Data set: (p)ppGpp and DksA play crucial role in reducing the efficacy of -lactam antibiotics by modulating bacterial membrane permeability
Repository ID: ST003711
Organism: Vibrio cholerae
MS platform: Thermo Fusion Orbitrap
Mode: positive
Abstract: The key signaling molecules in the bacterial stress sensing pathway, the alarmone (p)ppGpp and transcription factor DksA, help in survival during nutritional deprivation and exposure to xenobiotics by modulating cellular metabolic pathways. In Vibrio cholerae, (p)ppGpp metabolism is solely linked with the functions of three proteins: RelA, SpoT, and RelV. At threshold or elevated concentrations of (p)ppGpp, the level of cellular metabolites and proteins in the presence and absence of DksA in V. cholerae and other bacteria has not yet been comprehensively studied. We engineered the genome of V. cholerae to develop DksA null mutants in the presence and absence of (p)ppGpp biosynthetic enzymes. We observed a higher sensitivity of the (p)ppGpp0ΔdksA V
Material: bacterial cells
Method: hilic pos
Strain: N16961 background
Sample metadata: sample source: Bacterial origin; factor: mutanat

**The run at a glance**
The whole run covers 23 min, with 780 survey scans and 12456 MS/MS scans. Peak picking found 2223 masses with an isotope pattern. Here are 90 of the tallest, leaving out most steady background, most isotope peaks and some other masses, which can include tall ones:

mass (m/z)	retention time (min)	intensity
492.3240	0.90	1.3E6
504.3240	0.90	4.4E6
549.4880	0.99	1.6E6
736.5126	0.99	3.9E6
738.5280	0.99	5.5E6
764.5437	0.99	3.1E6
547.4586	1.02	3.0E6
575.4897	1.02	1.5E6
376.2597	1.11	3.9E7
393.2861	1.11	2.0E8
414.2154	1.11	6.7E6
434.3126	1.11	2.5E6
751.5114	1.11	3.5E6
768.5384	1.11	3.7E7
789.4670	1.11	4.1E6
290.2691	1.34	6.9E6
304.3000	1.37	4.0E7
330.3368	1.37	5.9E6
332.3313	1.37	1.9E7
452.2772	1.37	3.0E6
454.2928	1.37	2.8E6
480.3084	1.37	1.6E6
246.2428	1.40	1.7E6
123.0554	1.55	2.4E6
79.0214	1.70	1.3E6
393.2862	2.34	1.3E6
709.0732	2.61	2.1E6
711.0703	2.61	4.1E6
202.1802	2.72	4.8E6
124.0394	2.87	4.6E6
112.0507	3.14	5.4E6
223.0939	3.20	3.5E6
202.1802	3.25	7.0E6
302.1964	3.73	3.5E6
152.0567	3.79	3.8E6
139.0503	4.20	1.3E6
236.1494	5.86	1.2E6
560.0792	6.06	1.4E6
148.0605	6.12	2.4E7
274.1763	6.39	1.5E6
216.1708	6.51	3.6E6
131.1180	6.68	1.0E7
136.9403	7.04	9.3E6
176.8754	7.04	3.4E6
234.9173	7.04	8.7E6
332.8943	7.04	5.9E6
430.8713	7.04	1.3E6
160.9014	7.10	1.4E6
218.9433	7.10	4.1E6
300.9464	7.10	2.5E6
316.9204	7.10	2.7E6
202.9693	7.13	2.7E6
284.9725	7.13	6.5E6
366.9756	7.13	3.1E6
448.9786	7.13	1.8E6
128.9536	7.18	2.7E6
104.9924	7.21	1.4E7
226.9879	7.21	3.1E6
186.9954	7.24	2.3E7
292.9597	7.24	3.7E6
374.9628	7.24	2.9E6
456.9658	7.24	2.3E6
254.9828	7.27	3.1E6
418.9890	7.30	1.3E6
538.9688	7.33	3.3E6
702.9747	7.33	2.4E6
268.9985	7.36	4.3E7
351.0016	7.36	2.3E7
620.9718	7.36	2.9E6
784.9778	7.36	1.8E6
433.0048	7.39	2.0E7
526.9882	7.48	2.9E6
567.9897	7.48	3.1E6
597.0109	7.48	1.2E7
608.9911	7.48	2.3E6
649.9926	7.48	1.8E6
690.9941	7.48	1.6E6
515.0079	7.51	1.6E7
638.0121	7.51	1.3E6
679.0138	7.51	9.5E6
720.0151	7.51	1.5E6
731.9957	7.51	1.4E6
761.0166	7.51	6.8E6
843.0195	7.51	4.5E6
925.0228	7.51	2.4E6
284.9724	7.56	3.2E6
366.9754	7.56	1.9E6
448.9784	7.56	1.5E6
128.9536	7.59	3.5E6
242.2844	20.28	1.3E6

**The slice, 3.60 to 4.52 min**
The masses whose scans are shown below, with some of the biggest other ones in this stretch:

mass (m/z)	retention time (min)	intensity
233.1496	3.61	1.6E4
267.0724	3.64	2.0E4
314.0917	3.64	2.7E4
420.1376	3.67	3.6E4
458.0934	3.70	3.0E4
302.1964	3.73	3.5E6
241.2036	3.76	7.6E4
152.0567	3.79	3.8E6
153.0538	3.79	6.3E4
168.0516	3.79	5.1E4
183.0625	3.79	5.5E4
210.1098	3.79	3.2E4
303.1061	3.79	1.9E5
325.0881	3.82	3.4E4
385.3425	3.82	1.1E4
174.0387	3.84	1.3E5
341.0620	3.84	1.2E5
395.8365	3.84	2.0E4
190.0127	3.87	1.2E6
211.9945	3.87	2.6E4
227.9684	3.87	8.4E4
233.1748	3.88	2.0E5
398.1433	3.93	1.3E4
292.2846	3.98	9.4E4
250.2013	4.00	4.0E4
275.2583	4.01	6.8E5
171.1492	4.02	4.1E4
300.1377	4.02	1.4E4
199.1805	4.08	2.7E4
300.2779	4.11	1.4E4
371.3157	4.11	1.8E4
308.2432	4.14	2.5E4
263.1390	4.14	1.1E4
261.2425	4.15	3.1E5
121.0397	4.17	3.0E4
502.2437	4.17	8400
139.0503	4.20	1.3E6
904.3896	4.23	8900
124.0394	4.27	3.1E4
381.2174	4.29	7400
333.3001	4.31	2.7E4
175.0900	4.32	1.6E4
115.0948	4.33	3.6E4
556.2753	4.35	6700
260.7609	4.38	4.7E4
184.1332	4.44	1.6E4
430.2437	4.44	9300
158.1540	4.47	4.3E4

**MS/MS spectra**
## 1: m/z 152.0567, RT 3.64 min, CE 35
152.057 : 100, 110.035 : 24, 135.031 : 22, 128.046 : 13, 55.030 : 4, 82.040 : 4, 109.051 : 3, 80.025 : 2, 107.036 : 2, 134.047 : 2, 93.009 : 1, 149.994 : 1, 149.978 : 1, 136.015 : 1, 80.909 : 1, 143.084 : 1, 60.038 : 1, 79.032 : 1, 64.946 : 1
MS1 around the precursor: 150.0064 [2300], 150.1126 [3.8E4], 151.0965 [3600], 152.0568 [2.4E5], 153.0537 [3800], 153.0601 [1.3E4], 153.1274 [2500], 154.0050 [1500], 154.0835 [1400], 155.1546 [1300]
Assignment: Putatively guanine (C5H5N5O, [M+H]+): Nc1nc2nc[nH]c2c(=O)[nH]1 Isomers are not excluded. Belongs to Imidazopyrimidines.
Peak formulas, by exact mass:
  152.057: C5H6N5O+ precursor
  135.031: C5H3N4O+
  134.047: C5H4N5+
  110.035: C4H4N3O+
  109.051: C4H5N4+

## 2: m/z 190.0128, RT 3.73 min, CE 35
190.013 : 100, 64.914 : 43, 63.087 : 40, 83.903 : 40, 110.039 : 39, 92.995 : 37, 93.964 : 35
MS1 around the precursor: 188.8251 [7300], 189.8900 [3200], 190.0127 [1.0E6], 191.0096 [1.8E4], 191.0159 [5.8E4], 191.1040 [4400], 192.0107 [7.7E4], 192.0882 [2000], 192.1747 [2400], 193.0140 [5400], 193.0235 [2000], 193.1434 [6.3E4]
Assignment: Appears at about the same time as scan 1, and together they fit one molecule, C5H5N5O, as [M+H]+ there and [M+K]+ here. So this ion is probably C5H5KN5O+.

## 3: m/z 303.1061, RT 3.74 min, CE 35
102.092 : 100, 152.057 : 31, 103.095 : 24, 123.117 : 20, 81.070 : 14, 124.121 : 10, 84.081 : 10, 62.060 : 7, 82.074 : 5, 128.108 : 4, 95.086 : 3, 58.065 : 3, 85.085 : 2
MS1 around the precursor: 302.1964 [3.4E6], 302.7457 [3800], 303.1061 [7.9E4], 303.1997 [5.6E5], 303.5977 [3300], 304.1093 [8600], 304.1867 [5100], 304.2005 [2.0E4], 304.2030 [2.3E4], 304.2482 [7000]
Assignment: Comes out with scan 1, and the two masses fit one molecule, C5H5N5O, as [M+H]+ there and [2M+H]+ here. That would make the ion C10H11N10O2+.

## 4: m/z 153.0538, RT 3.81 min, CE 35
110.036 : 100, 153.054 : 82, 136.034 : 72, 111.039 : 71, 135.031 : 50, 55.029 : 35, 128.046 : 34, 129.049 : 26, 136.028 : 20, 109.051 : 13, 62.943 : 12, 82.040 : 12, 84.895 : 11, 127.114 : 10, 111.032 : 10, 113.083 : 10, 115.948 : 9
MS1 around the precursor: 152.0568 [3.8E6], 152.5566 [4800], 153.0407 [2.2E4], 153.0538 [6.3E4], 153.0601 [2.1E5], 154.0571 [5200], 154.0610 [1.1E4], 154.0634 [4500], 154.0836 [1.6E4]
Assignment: Unknown. The spectrum may be mixed.

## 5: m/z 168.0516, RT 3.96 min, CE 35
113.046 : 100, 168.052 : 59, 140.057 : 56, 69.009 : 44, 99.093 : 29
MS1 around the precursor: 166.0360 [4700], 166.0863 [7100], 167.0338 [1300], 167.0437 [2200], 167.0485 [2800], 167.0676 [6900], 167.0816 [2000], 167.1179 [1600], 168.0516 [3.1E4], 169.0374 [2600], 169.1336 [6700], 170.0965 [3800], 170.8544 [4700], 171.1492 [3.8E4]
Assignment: Likely formula C5H5N5O2 ([M+H]+, ion C5H6N5O2+). (p = 0.90).
Peak formulas, by exact mass:
  168.052: C5H6N5O2+ precursor
  69.009: C2HN2O+
Candidates for C5H5N5O2 [M+H]+, with the chance of each:
  Nc1c(=O)ncn2c(=O)[nH][nH]c12: 37%
  8-Hydroxy-guanine, Nc1nc(=O)c2[nH]c(=O)[nH]c2[nH]1: 10%
  Cc1nnc2[nH]c(=O)c(=O)[nH]n12: 3%
  other: 50%

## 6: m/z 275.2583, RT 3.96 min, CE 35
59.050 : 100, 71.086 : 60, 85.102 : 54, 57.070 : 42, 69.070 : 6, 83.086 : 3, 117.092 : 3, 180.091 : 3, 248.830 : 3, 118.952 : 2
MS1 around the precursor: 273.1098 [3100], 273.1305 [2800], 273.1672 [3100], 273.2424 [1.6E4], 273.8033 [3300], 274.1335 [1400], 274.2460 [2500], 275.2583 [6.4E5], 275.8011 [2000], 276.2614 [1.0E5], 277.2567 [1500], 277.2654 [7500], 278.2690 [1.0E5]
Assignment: Likely formula C16H34O3 ([M+H]+, ion C16H35O3+). (p = 0.99).
Peak formulas, by exact mass:
  85.102: C6H13+
  71.086: C5H11+
  69.070: C5H9+
  59.050: C3H7O+
  57.070: C4H9+
Candidates for C16H34O3 [M+H]+, with the chance of each:
  1-(1-decoxypropan-2-yloxy)propan-2-ol, CCCCCCCCCCOCC(C)OCC(C)O: 11%
  CC(C)CCCC(C)CCOCC(C)OCC(C)O (in silico): 8%
  other: 81%

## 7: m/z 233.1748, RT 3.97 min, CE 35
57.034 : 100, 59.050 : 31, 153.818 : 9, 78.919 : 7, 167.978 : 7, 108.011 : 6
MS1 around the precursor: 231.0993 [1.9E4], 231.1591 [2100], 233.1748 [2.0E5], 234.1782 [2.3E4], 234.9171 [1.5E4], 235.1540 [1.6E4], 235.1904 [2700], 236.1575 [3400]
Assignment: Ion formula C12H25O4+; adduct and structure open. (p = 0.92).
Peak formulas, by exact mass:
  59.050: C3H7O+
  57.034: C3H5O+
Candidates, with the chance of each:
  Tetrapropylene glycol, CC(O)COC(C)COC(C)COC(C)CO as [M+H-H2O]+: 5%
  CC=COC(C)COCC(C)OCC(C)O as [M+H]+ (in silico): 5%
  3-[3-(3-prop-2-enoxypropoxy)propoxy]propan-1-ol, C=CCOCCCOCCCOCCCO as [M+H]+: 3%
  other: 87%

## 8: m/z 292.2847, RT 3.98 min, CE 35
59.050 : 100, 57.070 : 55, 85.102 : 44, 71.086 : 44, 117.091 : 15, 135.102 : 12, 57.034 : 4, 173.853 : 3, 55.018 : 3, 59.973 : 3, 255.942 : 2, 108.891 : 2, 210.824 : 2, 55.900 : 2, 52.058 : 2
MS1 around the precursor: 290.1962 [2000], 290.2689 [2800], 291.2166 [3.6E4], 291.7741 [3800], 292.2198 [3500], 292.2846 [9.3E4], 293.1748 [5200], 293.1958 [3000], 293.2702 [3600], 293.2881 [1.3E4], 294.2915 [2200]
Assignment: Likely formula C16H34O3 ([M+NH4]+, ion C16H38NO3+). (p = 0.95).
Peak formulas, by exact mass:
  135.102: C6H15O3+
  117.091: C6H13O2+
  85.102: C6H13+
  71.086: C5H11+
  59.050: C3H7O+
  57.070: C4H9+

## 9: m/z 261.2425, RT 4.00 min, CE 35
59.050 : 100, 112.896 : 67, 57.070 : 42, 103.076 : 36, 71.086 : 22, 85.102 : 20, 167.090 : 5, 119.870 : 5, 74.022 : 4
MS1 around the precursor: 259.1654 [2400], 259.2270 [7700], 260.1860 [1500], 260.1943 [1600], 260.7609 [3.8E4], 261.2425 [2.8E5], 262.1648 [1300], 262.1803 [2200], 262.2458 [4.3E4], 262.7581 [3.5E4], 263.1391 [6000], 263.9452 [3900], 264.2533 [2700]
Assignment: Likely formula C15H32O3 ([M+H]+, ion C15H33O3+). (p = 0.97). Likely class: Organooxygen compounds.
Peak formulas, by exact mass:
  103.076: C5H11O2+
  85.102: C6H13+
  71.086: C5H11+
  59.050: C3H7O+
  57.070: C4H9+
Candidates for C15H32O3 [M+H]+, with the chance of each:
  1-[2-(2-methoxyethoxy)ethoxy]decane, CCCCCCCCCCOCCOCCOC: 45%
  other: 55%

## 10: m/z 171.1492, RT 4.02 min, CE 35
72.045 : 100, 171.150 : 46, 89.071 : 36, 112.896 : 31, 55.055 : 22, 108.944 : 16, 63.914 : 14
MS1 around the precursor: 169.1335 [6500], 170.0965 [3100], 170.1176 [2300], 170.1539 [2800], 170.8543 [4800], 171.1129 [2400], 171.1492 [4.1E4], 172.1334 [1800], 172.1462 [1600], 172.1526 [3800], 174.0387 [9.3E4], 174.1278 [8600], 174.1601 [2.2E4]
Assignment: Likely formula C9H18N2O ([M+H]+, ion C9H19N2O+). (p = 0.95).
Peak formulas, by exact mass:
  171.150: C9H19N2O+ precursor
  89.071: C3H9N2O+
  72.045: C3H6NO+
  55.055: C4H7+
Candidates for C9H18N2O [M+H]+, with the chance of each:
  3-Cyclohexyl-1,1-dimethylurea, CN(C)C(=O)NC1CCCCC1: 19%
  other: 81%

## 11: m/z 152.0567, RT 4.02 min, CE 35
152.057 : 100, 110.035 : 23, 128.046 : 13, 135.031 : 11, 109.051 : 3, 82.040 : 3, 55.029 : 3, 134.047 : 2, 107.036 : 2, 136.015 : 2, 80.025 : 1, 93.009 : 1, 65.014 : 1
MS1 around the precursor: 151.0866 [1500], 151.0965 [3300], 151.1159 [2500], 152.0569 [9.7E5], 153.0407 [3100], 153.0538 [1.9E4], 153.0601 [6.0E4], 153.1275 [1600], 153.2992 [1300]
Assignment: guanine, C5H5N5O, [M+H]+, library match (level 2). SMILES Nc1nc2nc[nH]c2c(=O)[nH]1.
Peak formulas, by exact mass:
  152.057: C5H6N5O+ precursor
  135.031: C5H3N4O+
  134.047: C5H4N5+
  110.035: C4H4N3O+
  109.051: C4H5N4+

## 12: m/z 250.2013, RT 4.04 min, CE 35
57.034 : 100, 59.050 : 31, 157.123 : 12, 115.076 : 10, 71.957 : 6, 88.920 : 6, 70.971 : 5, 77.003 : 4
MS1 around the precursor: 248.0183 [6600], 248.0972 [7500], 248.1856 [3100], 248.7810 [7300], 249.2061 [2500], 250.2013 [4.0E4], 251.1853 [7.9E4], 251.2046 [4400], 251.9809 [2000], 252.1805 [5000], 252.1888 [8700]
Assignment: Best ion formula, uncertain: C12H28NO4+. (p = 0.67).
Peak formulas, by exact mass:
  157.123: C9H17O2+
  115.076: C6H11O2+
  59.050: C3H7O+
  57.034: C3H5O+

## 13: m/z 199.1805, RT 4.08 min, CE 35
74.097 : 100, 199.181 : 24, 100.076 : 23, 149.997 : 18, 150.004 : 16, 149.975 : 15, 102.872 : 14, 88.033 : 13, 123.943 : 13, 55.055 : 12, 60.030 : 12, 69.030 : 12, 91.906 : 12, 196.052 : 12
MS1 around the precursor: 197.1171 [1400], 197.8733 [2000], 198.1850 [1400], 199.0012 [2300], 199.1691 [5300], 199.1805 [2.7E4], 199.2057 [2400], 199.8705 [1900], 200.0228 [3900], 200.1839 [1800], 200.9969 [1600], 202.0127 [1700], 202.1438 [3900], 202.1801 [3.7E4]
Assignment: Ion formula C11H23N2O+; adduct and structure open. A better scan would help confirm this.

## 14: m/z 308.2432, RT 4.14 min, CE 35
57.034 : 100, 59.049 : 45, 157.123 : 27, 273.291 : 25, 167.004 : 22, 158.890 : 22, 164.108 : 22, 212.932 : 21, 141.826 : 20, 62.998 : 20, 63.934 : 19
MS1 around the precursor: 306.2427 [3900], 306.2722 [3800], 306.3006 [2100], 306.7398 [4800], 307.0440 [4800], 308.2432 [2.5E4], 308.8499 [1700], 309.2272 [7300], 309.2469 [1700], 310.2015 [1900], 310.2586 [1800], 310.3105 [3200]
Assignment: Best ion formula, uncertain: C15H34NO5+. This ion alone may not settle the call. (p = 0.77).
Peak formulas, by exact mass:
  164.108: C10H14NO+
  157.123: C9H17O2+
  59.049: C3H7O+
  57.034: C3H5O+

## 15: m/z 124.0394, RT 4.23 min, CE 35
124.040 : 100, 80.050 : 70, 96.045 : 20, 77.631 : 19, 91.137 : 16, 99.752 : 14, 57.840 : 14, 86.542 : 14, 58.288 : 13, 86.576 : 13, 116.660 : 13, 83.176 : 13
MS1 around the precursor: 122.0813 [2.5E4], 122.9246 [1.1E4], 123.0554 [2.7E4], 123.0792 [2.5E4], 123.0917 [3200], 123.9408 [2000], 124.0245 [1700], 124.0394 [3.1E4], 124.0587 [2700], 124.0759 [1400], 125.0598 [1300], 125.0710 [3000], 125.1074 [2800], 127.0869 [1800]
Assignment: Ion formula C6H6NO2+; adduct and structure open. A better scan would help confirm this.

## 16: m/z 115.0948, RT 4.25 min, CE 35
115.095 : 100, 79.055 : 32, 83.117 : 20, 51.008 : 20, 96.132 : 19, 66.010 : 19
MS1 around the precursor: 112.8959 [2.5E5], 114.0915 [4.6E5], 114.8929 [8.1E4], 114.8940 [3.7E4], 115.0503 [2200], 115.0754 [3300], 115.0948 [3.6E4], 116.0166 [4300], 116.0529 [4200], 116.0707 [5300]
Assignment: Ion formula C6H12NO+; adduct and structure open. The selected precursor is its M+1 isotope peak. The spectrum may be mixed.

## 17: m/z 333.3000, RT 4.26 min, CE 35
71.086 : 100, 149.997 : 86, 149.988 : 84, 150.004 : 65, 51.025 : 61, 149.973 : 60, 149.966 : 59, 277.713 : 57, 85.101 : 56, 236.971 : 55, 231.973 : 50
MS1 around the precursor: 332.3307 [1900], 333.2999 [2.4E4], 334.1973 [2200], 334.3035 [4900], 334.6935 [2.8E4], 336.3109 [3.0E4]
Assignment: Best ion formula, uncertain: C19H41O4+. Much of the strong signal is not assigned to this ion.

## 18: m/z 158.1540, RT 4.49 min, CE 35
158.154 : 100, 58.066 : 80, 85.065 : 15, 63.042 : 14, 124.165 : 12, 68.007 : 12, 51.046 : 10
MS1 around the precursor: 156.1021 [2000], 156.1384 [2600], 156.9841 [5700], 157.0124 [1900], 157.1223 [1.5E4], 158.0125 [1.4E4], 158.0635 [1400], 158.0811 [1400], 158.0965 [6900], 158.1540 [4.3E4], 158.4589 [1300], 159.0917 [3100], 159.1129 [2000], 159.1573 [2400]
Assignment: Tentatively 2,2,6,6-Tetramethyl-4-piperidinol, CC1(C)CC(O)CC(C)(C)N1 (C9H19NO, [M+H]+). (p = 0.65).
Peak formulas, by exact mass:
  158.154: C9H20NO+ precursor
  85.065: C5H9O+
  58.066: C3H8N+
Candidates for C9H19NO [M+H]+, with the chance of each:
  2,2,6,6-Tetramethyl-4-piperidinol, CC1(C)CC(O)CC(C)(C)N1: 65%
  other: 35%

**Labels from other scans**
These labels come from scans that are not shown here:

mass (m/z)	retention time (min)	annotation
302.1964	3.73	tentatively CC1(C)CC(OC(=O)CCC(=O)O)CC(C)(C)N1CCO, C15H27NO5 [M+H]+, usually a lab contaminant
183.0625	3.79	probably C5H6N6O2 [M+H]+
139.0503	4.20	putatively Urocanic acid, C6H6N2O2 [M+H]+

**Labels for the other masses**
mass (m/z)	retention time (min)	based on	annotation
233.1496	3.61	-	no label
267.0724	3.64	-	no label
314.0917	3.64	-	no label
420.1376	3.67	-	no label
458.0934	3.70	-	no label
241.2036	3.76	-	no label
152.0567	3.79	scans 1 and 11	putatively guanine, C5H5N5O [M+H]+
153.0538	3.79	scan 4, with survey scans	probably an isotope peak of 152.0567
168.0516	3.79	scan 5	probably C5H5N5O2 [M+H]+
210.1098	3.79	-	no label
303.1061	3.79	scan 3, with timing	probably [2M+H]+ of the molecule that gives 152.0567 (putatively guanine)
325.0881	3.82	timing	probably [2M+Na]+ of the molecule that gives 152.0567 (putatively guanine)
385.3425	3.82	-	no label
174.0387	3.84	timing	probably [M+Na]+ of the molecule that gives 152.0567 (putatively guanine)
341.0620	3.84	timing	probably [2M+K]+ of the molecule that gives 152.0567 (putatively guanine)
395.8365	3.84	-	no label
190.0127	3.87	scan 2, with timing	probably [M+K]+ of the molecule that gives 152.0567 (putatively guanine)
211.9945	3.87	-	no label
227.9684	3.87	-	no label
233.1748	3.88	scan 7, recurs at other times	C12H25O4+ (perhaps background, or a peak's tail)
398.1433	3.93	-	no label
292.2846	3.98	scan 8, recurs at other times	probably C16H34O3 [M+NH4]+ (perhaps background, or a peak's tail)
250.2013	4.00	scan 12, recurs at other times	tentatively C12H28NO4+ (perhaps background, or a peak's tail)
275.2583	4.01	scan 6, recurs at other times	probably C16H34O3 [M+H]+ (perhaps background, or a peak's tail)
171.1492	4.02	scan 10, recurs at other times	probably C9H18N2O [M+H]+ (perhaps background, or a peak's tail)
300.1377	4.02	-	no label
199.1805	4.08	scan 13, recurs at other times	probably C11H23N2O+ (perhaps background, or a peak's tail)
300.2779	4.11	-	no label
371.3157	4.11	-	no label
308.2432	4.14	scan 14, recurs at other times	tentatively C15H34NO5+ (perhaps background, or a peak's tail)
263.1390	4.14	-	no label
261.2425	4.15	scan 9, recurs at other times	probably C15H32O3 [M+H]+ (perhaps background, or a peak's tail)
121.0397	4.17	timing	probably [M+H-H2O]+ of the molecule that gives 139.0503 (putatively Urocanic acid)
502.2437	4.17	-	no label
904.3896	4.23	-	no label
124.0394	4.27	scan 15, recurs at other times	probably C6H6NO2+ (perhaps background, or a peak's tail)
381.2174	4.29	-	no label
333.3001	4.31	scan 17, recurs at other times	tentatively C19H41O4+ (the spectrum may be mixed) (perhaps background, or a peak's tail)
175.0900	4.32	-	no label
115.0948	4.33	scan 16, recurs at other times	perhaps an isotope peak of C6H12NO+ (perhaps background, or a peak's tail)
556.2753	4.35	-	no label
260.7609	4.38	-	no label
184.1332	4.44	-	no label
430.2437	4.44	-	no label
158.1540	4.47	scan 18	tentatively 2,2,6,6-Tetramethyl-4-piperidinol, C9H19NO [M+H]+, usually a lab contaminant

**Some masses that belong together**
- At 3.79 min, 6 masses probably come from one molecule, putatively guanine (C5H5N5O): 152.0567 [M+H]+, 174.0387 [M+Na]+, 190.0127 [M+K]+, 303.1061 [2M+H]+, 325.0881 [2M+Na]+ and 341.0620 [2M+K]+.
- At 4.20 min, 2 masses probably come from one molecule, putatively Urocanic acid (C6H6N2O2): 139.0503 [M+H]+ and 121.0397 [M+H-H2O]+.